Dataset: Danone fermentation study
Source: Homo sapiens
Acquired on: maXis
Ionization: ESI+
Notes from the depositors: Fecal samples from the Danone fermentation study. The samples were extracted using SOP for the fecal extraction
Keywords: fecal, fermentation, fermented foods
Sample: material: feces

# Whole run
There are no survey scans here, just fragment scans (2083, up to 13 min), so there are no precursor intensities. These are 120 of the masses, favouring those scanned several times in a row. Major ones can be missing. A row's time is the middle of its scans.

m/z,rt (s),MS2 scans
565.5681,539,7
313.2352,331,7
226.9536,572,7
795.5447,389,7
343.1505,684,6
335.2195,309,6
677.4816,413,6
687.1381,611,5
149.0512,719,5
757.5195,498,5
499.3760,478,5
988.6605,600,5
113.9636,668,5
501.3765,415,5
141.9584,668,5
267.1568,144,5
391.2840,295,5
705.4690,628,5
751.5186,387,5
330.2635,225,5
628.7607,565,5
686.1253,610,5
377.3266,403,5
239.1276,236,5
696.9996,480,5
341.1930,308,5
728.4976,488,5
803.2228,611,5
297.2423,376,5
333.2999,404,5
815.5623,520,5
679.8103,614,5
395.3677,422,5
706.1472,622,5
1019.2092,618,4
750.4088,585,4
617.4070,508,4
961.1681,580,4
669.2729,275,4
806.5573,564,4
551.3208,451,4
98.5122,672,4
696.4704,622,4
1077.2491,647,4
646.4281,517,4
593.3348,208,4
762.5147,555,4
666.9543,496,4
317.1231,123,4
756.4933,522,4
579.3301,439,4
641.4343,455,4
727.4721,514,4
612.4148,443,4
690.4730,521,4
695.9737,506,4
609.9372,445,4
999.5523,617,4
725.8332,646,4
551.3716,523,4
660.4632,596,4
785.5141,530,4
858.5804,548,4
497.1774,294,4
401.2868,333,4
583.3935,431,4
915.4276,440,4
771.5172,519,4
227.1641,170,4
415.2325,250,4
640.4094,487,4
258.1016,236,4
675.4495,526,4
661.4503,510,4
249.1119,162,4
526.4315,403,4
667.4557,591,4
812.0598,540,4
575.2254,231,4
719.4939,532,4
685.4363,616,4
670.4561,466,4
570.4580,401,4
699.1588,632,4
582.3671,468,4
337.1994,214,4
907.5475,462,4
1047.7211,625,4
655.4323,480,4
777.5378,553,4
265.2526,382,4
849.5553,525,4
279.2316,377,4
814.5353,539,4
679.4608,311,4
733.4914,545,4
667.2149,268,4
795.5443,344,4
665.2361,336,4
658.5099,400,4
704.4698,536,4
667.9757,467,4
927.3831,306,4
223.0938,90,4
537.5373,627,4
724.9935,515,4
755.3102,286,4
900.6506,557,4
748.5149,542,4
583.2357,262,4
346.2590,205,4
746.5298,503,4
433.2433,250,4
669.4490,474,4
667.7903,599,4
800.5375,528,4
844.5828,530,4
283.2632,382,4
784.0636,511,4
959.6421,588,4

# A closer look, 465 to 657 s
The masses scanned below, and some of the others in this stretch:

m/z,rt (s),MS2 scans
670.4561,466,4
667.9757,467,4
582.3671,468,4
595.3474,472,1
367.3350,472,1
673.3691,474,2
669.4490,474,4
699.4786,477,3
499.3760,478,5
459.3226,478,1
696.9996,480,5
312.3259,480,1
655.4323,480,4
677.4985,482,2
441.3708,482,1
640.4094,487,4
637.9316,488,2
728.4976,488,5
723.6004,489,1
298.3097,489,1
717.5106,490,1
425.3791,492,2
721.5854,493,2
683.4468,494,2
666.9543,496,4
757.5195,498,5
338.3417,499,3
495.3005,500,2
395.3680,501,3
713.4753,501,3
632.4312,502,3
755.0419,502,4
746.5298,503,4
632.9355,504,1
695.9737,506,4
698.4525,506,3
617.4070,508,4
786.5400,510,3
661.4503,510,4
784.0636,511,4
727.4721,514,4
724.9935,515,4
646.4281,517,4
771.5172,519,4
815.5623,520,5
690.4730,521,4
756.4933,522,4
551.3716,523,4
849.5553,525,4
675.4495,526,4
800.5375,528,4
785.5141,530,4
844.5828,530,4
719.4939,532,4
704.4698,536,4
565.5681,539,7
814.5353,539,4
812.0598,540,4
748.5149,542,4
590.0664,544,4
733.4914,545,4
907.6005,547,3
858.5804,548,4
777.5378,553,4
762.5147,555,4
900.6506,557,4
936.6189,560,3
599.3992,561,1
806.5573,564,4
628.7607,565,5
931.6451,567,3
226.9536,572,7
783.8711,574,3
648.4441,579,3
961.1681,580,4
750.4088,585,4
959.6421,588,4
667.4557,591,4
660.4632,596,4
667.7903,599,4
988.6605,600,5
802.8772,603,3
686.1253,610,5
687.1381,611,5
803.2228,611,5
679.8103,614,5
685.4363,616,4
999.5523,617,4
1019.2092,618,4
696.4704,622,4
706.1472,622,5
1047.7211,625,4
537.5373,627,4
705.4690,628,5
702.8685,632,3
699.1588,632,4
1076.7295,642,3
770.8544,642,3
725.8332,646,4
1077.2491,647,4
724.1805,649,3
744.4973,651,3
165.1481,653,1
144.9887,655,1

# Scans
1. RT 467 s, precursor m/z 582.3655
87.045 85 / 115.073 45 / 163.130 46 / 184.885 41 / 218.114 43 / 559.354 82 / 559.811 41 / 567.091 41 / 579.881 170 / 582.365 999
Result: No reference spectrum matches. Formula: undetermined. Small ions: 87.045 C4H7O2+.

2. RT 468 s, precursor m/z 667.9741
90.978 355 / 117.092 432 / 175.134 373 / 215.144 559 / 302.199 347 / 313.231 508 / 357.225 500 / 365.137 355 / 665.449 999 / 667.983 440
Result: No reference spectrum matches. Formula: undetermined. Small ions: 117.092 C6H13O2+.

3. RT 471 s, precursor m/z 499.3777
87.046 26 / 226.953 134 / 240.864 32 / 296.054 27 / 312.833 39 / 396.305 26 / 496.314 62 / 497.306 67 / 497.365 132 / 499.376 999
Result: Best ion formula, uncertain: C32H51O4+. This scan alone may not settle the call.

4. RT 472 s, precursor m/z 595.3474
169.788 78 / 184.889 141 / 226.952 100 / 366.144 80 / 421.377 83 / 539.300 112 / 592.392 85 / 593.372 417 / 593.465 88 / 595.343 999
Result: Best ion formula, uncertain: C30H52NaO10+. This ion alone may not settle the call.

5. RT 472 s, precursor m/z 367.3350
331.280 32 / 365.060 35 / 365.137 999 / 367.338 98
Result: The ion is C27H43+. This scan alone may not settle the call. Much of the strong signal is not assigned to this ion.

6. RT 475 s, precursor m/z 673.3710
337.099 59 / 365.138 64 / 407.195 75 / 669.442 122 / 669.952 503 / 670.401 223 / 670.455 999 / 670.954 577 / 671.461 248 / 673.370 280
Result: Best ion formula, uncertain: C39H54NaO8+. This ion alone may not settle the call. Much of the strong signal is not assigned to this ion.

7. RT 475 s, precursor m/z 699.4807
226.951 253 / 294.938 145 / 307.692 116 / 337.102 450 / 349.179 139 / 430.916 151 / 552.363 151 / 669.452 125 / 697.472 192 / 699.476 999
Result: Best ion formula, uncertain: C40H68NaO8+.

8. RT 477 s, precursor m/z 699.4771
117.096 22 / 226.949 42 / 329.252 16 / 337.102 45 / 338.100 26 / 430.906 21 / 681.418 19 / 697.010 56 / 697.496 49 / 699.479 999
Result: Best ion formula, uncertain: C40H68NaO8+. This ion alone may not settle the call.

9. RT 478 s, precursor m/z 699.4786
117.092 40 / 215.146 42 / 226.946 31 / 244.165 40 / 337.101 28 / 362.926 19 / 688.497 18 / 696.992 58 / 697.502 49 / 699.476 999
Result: Best ion formula, uncertain: C40H68NaO8+. This ion alone may not settle the call.

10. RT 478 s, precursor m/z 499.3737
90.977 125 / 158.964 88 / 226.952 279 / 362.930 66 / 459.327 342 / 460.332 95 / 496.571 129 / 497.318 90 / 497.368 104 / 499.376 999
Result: Best ion formula, uncertain: C30H52NaO4+. This scan alone may not settle the call.

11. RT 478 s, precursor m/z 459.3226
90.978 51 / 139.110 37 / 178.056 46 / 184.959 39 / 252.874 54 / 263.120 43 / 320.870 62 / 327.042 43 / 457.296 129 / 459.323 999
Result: Best ion formula, uncertain: C30H44NaO2+. This ion alone may not settle the call.

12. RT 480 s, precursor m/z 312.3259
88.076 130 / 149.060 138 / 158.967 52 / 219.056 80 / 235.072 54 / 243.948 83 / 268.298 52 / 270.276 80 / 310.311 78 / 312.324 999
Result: Best ion formula, uncertain: C20H42NO+.

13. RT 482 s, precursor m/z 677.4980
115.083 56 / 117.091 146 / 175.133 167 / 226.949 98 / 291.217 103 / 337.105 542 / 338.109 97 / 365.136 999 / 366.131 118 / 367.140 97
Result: Best ion formula, uncertain: C40H69O8+. This scan alone may not settle the call.

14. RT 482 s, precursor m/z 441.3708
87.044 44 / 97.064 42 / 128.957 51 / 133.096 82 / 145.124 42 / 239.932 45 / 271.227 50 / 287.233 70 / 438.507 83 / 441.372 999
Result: Best ion formula, uncertain: C30H49O2+. This scan alone may not settle the call.

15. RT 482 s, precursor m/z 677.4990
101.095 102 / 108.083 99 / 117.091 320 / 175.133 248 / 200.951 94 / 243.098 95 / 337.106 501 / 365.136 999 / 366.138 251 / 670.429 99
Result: Best ion formula, uncertain: C40H69O8+. This scan alone may not settle the call.

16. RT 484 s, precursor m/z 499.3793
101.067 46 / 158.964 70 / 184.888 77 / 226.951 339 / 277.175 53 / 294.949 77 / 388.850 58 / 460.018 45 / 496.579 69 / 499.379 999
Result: Best ion formula, uncertain: C32H51O4+. This scan alone may not settle the call.

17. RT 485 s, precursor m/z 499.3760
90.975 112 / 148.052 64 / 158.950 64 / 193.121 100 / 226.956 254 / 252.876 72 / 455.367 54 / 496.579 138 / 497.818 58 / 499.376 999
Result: Best ion formula, uncertain: C30H52NaO4+. This scan alone may not settle the call.

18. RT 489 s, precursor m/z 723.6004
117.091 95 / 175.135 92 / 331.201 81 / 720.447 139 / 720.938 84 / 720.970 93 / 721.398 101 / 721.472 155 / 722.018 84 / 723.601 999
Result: Best ion formula, uncertain: C44H80N2NaO4+. This ion alone may not settle the call.

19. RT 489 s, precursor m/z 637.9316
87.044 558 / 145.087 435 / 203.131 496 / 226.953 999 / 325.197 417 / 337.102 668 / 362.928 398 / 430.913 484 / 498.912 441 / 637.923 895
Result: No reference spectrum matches. Formula: undetermined. Small ions: 145.087 C7H13O3+, 87.044 C4H7O2+.

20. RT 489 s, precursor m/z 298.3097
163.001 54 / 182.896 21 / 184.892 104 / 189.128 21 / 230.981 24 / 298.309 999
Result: The ion is C19H40NO+.

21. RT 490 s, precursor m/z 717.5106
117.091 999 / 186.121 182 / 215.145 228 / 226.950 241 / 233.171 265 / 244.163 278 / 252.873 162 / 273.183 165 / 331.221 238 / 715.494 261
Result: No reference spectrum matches. Formula: undetermined. Small ions: 117.091 C6H13O2+.

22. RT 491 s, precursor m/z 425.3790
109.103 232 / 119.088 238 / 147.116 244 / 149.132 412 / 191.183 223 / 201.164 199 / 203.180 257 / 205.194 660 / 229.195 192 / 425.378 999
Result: The ion is C30H49O+.

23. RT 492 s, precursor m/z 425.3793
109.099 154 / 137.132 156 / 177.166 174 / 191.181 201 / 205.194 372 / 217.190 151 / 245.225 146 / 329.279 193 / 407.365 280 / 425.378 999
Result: Best ion formula, uncertain: C30H49O+.

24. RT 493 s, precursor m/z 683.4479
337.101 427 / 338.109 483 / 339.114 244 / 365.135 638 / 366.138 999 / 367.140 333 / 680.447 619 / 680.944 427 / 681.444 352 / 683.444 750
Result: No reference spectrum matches. Formula: undetermined.

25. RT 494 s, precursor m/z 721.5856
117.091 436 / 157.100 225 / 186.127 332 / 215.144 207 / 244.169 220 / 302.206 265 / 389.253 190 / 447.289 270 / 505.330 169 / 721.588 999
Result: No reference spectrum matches. Formula: undetermined. Small ions: 157.100 C12H13+, 117.091 C6H13O2+.

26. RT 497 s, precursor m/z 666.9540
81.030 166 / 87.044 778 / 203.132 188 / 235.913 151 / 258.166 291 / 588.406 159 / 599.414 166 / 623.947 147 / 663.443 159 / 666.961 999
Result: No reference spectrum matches. Formula: undetermined. Mass differences fit HNCO to 623.947. Small ions: 87.044 C4H7O2+.

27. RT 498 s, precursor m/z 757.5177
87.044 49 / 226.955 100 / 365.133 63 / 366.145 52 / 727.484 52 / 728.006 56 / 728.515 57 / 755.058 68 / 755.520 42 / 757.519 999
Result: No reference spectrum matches. Formula: undetermined. Small ions: 87.044 C4H7O2+.

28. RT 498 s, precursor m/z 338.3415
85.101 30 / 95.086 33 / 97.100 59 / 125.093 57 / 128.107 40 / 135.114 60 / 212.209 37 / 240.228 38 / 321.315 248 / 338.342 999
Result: Tentatively the lipid FA 22:1 amide (C22H43NO, [M+H]+).

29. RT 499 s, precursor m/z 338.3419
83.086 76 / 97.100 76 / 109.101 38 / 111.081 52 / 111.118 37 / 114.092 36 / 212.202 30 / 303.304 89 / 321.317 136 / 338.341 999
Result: The ion is C22H44NO+.

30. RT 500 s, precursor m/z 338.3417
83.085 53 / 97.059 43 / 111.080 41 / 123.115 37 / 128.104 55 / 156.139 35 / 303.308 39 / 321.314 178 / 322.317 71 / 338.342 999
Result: Probably FA 22:1 amide, C22H43NO, as [M+H]+.

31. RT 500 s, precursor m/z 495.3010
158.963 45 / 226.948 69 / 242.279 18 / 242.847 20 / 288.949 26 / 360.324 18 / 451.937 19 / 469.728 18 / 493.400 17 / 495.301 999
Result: Best ion formula, uncertain: C29H45NaO3P+. This ion alone may not settle the call.

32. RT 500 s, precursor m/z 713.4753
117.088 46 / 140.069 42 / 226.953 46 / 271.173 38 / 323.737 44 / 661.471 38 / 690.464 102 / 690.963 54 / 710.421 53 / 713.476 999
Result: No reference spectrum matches. Formula: undetermined.

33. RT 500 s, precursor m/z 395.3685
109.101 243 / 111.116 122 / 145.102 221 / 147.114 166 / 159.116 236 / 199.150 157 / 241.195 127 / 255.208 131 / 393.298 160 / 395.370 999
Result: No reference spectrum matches. Formula: undetermined. Small ions: 159.116 C12H15+, 111.116 C8H15+, 109.101 C8H13+.

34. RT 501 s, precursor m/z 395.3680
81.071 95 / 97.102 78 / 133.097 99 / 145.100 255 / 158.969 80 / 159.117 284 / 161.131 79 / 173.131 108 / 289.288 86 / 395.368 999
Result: Best ion formula, uncertain: C29H47+. This scan alone may not settle the call.

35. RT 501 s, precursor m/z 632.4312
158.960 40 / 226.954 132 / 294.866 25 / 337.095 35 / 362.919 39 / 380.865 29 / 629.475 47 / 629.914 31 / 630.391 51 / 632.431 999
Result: Best ion formula, uncertain: C33H63NO8P+. This scan alone may not settle the call.

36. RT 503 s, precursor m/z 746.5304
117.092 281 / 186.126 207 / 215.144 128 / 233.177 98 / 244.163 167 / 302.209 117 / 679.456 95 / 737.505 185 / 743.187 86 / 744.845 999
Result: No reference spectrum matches. Formula: undetermined.

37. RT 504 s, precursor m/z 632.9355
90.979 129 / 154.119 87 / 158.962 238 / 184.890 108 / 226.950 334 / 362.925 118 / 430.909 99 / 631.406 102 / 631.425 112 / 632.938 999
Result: Reads as inorganic or metal-containing ion. (p = 0.65)

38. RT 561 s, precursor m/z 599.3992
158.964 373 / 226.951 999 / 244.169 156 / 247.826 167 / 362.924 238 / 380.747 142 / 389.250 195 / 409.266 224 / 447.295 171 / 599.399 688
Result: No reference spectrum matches. Formula: undetermined.

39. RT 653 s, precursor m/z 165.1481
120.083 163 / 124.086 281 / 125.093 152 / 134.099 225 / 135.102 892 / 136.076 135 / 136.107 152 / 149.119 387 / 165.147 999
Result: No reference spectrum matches. Formula: undetermined. Small ions: 135.102 C6H15O3+.

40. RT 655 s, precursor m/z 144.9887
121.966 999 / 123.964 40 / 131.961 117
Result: Reads as inorganic or metal-containing ion. (p = 0.80)

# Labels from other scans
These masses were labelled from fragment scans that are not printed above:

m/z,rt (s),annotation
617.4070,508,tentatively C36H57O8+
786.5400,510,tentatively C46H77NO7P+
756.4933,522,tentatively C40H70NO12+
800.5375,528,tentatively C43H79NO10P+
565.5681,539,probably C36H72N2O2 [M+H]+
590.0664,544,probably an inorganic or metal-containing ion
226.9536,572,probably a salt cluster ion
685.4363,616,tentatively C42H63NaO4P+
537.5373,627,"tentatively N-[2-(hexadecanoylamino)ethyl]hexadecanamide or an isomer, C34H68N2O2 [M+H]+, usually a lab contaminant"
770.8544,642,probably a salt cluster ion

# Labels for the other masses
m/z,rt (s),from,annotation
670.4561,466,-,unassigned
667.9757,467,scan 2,unassigned
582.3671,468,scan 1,unassigned
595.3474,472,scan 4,tentatively C30H52NaO10+
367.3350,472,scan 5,probably C27H43+ (the spectrum may be mixed)
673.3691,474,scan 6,tentatively C39H54NaO8+ (the spectrum may be mixed)
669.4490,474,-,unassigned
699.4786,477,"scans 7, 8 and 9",tentatively C40H68NaO8+
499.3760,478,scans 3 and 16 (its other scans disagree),tentatively C32H51O4+
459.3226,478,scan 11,tentatively C30H44NaO2+
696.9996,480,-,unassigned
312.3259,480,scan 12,tentatively C20H42NO+
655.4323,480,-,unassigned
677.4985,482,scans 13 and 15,tentatively C40H69O8+
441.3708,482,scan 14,tentatively C30H49O2+
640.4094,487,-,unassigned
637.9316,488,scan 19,unassigned
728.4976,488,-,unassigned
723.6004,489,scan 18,tentatively C44H80N2NaO4+
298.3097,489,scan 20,probably C19H40NO+
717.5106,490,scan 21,unassigned
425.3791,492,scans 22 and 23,probably C30H49O+
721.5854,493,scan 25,unassigned
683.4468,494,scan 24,unassigned
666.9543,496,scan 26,unassigned
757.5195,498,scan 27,unassigned
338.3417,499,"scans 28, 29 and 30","likely FA 22:1 amide, C22H43NO [M+H]+, usually a lab contaminant"
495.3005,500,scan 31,tentatively C29H45NaO3P+
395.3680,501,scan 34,tentatively C29H47+
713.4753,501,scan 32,unassigned
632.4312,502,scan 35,tentatively C33H63NO8P+
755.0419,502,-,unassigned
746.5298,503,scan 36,unassigned
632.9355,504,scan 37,probably an inorganic or metal-containing ion
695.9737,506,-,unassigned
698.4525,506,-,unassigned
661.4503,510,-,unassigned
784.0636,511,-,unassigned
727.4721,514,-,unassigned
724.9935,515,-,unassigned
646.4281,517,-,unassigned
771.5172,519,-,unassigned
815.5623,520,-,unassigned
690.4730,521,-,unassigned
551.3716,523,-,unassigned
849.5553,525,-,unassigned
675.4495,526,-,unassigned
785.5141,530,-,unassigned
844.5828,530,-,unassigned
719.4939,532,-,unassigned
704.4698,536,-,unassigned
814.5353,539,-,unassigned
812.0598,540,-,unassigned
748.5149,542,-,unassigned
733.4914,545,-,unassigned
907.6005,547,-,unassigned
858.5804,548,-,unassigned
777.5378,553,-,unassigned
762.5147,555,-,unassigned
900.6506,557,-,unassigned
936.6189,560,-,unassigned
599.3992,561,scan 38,unassigned
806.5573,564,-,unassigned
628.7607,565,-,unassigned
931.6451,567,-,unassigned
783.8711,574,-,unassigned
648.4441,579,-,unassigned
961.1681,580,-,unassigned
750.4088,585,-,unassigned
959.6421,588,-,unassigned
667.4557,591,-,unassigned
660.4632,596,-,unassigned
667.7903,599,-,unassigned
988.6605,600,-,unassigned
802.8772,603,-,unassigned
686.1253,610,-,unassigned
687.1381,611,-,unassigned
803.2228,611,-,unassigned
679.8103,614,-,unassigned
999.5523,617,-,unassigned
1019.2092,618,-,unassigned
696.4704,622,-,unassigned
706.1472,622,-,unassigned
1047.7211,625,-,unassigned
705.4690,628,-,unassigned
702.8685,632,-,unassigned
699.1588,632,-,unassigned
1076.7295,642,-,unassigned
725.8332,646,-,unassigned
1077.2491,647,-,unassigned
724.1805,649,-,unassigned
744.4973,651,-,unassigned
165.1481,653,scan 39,unassigned
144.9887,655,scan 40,probably an inorganic or metal-containing ion